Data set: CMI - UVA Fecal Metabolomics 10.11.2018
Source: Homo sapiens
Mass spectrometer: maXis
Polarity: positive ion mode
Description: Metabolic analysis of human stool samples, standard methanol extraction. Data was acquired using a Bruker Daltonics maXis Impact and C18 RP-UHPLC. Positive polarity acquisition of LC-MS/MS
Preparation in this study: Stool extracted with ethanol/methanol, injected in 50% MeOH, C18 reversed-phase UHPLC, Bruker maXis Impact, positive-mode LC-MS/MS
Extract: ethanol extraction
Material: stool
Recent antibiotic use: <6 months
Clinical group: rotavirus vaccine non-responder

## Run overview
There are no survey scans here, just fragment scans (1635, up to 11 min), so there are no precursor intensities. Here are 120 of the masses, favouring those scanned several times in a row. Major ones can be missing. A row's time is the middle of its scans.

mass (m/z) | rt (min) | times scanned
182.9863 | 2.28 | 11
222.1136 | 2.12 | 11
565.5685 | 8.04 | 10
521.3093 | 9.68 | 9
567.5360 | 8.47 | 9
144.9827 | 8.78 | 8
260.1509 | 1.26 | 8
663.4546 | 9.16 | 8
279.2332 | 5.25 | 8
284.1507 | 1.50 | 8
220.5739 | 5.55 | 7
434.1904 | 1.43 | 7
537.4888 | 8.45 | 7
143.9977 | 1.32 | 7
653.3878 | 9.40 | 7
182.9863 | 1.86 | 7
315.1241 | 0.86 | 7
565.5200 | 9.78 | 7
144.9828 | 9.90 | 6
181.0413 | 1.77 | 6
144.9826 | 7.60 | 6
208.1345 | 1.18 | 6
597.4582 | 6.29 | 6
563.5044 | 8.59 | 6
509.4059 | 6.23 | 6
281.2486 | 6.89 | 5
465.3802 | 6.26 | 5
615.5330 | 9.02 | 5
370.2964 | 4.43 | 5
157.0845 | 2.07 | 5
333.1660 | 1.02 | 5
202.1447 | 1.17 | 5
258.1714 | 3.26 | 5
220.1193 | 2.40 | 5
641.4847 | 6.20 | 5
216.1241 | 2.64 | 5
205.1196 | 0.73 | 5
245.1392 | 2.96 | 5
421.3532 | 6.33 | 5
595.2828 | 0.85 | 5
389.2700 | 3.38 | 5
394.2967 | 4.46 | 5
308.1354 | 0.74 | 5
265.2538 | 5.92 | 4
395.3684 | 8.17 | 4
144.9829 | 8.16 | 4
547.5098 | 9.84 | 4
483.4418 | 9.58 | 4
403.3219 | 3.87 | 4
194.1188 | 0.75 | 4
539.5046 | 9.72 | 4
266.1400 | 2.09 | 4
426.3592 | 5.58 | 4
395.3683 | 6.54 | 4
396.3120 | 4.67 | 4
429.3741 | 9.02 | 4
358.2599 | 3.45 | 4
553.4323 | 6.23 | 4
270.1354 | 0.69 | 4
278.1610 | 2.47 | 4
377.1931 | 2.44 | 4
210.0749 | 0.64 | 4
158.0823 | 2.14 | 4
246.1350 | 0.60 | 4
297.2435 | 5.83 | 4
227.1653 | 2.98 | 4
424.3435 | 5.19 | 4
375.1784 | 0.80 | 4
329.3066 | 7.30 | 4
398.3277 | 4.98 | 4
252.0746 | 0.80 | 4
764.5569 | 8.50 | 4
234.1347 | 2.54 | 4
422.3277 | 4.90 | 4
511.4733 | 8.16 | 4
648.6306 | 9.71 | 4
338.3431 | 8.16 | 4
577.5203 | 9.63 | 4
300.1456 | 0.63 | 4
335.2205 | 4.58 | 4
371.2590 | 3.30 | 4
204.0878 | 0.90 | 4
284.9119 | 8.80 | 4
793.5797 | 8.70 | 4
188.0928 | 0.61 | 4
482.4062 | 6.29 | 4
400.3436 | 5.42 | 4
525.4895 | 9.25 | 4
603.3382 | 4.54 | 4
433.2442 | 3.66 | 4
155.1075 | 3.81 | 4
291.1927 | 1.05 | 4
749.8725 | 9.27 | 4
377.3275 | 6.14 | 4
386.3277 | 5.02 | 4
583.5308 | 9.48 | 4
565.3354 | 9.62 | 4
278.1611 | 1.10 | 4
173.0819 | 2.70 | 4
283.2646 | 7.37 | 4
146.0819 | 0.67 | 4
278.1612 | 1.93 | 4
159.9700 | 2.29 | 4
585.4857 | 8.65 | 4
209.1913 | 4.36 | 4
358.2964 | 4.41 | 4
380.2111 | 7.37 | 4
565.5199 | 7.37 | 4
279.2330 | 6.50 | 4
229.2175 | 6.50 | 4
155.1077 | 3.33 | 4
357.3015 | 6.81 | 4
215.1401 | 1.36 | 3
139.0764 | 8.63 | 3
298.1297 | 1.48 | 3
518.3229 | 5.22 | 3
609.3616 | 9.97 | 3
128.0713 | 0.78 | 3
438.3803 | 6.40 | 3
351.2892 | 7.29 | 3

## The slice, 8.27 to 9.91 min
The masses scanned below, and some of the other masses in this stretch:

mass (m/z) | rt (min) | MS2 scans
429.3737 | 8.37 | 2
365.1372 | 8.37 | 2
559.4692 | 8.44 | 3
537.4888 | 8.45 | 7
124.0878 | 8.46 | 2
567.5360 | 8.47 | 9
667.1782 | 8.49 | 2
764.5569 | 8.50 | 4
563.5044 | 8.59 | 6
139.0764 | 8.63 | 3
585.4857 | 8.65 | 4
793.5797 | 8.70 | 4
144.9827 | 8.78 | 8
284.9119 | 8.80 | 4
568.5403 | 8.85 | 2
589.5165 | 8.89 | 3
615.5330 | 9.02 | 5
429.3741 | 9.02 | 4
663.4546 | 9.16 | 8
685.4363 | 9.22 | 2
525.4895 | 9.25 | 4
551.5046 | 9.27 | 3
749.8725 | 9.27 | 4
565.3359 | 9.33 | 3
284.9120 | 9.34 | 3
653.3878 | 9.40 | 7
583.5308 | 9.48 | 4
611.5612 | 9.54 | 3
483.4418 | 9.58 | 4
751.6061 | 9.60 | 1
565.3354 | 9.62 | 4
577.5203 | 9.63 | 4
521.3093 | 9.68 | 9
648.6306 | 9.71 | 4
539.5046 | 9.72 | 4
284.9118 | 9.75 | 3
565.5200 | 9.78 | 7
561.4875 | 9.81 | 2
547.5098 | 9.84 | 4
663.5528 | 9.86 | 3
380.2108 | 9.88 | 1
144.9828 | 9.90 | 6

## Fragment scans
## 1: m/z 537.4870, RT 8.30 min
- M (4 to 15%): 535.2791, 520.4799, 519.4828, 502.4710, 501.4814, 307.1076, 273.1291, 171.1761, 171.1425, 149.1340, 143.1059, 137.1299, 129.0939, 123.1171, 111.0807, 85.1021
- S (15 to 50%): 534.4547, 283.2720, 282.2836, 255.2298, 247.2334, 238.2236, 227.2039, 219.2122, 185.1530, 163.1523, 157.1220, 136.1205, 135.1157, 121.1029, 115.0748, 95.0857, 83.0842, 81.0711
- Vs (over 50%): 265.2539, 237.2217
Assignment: Ion formula probably C34H65O4+.

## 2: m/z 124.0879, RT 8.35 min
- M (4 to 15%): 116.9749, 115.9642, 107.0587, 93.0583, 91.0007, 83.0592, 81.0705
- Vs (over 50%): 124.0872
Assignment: Ion formula C6H10N3+; adduct and structure open. A better scan would help confirm this.

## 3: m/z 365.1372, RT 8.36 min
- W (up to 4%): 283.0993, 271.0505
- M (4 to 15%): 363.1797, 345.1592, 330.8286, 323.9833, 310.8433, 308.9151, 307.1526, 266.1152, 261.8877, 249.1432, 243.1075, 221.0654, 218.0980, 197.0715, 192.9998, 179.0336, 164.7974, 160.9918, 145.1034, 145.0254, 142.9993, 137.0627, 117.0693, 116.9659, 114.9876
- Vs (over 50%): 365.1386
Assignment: Ion formula C20H22NaO5+; adduct and structure open. This ion alone may not settle the call.

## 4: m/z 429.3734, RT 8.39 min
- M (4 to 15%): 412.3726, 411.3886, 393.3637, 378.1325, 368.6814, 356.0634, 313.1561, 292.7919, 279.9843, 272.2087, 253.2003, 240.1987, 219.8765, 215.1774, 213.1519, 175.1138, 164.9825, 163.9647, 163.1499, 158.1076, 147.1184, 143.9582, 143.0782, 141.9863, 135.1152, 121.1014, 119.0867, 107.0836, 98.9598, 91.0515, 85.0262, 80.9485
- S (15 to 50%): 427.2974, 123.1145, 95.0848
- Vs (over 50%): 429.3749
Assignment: Ion formula probably C29H49O2+.

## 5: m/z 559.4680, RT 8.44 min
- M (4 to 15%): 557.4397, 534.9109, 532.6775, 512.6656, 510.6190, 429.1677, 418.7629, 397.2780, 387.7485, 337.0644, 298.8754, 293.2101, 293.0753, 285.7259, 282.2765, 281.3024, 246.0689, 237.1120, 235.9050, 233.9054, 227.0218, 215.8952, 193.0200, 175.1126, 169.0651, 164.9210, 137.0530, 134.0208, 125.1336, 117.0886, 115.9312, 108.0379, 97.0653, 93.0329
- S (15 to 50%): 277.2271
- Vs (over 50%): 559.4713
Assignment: Ion formula probably C34H64NaO4+. This ion alone may not settle the call.

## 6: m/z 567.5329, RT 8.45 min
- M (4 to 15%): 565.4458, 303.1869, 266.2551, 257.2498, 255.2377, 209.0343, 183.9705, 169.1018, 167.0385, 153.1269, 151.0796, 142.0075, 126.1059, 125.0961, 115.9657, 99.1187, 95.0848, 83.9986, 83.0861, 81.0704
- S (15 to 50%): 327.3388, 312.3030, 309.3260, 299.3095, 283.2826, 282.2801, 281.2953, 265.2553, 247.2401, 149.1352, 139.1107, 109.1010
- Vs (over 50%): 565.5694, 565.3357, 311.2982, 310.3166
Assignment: Ion formula probably C36H71O4+. A better scan would help confirm this. Some main peaks are unassigned, so the spectrum may be mixed.

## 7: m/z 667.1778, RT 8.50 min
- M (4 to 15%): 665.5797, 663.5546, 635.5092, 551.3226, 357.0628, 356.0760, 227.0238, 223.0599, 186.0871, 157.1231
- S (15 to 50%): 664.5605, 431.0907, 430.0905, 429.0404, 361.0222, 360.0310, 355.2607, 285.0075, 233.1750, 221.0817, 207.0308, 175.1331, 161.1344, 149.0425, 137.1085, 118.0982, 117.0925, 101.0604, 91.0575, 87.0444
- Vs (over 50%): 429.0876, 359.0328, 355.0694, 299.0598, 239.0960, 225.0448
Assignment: Likely siloxane background ion. A better scan would help confirm this.

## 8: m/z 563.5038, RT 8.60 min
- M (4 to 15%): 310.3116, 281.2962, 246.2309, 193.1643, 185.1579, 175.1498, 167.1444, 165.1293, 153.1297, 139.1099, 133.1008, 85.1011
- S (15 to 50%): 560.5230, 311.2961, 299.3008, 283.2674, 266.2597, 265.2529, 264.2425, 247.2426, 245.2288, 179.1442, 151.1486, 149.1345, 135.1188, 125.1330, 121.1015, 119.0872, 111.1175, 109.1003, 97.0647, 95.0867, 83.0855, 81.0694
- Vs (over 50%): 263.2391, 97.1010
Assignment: Ion formula C36H67O4+; adduct and structure open.

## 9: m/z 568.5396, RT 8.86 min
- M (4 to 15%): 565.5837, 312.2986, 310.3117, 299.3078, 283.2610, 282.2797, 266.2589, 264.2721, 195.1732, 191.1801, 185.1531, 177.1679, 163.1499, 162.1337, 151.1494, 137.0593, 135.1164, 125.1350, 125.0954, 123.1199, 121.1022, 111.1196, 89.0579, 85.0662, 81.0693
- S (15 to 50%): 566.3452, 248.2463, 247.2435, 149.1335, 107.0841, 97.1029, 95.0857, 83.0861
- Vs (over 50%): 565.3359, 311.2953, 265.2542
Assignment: Ion formula probably C36H71O4+. The selected precursor is its M+1 isotope peak.

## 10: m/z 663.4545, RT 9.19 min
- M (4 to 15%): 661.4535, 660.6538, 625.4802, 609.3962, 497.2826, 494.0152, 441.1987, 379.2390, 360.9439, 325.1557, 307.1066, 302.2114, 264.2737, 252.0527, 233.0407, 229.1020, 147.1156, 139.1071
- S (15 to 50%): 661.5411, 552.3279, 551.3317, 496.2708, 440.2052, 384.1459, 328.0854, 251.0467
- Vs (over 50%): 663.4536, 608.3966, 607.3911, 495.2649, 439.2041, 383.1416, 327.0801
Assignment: C42H63O4P, [M+H]+: Tris(2,4-di-tert-butylphenyl)phosphate or an isomer (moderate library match). c1(C(C)(C)C)cc(C(C)(C)C)ccc1OP(=O)(Oc1ccc(C(C)(C)C)cc1C(C)(C)C)Oc1ccc(C(C)(C)C)cc1C(C)(C)C

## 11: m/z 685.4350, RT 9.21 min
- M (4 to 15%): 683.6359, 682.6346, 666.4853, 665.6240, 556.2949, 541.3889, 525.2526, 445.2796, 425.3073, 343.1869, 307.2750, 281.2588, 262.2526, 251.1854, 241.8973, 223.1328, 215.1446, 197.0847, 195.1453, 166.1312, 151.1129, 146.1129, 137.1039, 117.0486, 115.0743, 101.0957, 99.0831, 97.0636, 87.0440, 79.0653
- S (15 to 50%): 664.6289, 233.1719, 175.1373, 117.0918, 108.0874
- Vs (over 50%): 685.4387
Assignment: Appears at about the same time as scan 10, and together they fit one molecule, C42H63O4P, as [M+H]+ there and [M+Na]+ here. The ion is then C42H63NaO4P+.

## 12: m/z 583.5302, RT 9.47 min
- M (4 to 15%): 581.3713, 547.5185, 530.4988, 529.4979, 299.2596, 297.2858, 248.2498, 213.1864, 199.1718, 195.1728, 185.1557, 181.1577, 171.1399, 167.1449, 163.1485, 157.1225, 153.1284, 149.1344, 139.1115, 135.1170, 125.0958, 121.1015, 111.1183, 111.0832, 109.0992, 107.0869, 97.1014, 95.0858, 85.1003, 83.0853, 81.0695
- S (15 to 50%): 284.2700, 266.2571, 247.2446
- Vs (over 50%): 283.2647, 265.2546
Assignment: Ion formula C36H71O5+; adduct and structure open.

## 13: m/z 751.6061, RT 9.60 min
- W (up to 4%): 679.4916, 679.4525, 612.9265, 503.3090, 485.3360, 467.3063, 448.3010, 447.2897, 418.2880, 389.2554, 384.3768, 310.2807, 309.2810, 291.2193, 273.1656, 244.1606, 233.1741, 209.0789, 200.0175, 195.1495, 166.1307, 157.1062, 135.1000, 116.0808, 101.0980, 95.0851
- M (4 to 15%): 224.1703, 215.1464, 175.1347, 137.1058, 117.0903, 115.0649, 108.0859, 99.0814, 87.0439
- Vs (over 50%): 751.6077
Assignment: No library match. No confident formula. By mass alone: 99.0814 C6H11O+, 95.0851 C7H11+, 87.0439 C4H7O2+.

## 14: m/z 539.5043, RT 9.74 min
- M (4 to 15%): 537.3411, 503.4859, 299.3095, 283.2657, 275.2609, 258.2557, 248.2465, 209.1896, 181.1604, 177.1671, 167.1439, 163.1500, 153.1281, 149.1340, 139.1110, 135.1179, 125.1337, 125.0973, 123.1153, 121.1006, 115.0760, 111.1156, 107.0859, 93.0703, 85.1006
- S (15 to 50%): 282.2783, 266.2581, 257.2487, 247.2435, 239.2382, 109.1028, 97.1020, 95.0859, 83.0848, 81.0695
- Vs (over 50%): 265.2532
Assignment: Ion formula C34H67O4+; adduct and structure open.

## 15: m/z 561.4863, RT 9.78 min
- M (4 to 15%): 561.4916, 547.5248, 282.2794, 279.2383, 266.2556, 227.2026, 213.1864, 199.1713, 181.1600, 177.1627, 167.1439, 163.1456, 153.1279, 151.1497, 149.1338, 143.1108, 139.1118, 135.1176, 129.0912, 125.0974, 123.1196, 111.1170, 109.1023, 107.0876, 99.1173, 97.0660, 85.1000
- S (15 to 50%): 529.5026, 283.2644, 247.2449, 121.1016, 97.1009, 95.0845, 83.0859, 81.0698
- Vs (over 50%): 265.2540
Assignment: Ion formula C36H65O4+; adduct and structure open.

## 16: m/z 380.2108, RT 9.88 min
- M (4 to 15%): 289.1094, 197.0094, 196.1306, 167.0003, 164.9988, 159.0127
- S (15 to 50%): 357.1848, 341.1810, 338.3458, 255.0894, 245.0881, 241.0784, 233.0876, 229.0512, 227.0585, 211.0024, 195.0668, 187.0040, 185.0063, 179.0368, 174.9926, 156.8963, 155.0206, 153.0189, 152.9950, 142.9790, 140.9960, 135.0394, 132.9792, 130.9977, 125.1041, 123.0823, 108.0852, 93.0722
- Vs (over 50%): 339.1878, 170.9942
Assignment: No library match. No confident formula.

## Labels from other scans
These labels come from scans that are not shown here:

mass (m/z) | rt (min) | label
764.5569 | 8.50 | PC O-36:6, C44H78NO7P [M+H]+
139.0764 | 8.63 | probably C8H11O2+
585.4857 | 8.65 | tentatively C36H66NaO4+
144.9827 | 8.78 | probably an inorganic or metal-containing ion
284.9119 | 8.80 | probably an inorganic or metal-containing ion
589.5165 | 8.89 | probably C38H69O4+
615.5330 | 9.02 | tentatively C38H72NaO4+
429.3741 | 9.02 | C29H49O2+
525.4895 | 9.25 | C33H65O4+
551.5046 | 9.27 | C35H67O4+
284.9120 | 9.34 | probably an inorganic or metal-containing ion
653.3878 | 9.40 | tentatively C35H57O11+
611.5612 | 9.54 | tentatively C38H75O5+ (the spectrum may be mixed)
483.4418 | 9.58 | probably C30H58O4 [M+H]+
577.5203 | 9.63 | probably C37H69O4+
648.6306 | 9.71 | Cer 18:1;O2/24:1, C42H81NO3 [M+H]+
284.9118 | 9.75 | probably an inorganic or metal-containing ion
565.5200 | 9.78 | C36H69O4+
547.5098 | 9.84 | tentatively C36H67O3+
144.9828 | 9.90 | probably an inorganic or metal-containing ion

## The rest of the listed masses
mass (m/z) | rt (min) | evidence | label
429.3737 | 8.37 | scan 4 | tentatively C29H49O2+
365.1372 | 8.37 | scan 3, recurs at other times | probably C20H22NaO5+ (perhaps background, or a peak's tail)
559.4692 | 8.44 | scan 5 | tentatively C34H64NaO4+
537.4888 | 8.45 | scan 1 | tentatively C34H65O4+
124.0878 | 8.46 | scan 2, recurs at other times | probably C6H10N3+ (perhaps background, or a peak's tail)
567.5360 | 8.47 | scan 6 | tentatively C36H71O4+ (the spectrum may be mixed)
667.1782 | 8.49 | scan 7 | probably a siloxane background ion
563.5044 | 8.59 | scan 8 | C36H67O4+
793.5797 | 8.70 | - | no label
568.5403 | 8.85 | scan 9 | perhaps an isotope peak of C36H71O4+
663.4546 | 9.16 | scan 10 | tentatively Tris(2,4-di-tert-butylphenyl)phosphate or an isomer, C42H63O4P [M+H]+, usually a lab contaminant
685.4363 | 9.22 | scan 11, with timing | probably [M+Na]+ of the molecule that gives 663.4546 (tentatively Tris(2,4-di-tert-butylphenyl)phosphate or an isomer), usually a lab contaminant
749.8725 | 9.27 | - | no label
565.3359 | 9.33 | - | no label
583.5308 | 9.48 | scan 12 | C36H71O5+
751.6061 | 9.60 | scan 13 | no label
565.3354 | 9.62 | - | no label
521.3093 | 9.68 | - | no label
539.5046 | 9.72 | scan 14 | C34H67O4+
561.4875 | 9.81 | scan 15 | C36H65O4+
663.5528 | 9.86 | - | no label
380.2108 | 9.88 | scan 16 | no label

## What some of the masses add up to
- At 9.16 min, 2 masses probably come from one molecule, tentatively Tris(2,4-di-tert-butylphenyl)phosphate or an isomer (C42H63O4P), usually a lab contaminant: 663.4546 [M+H]+ and 685.4363 [M+Na]+.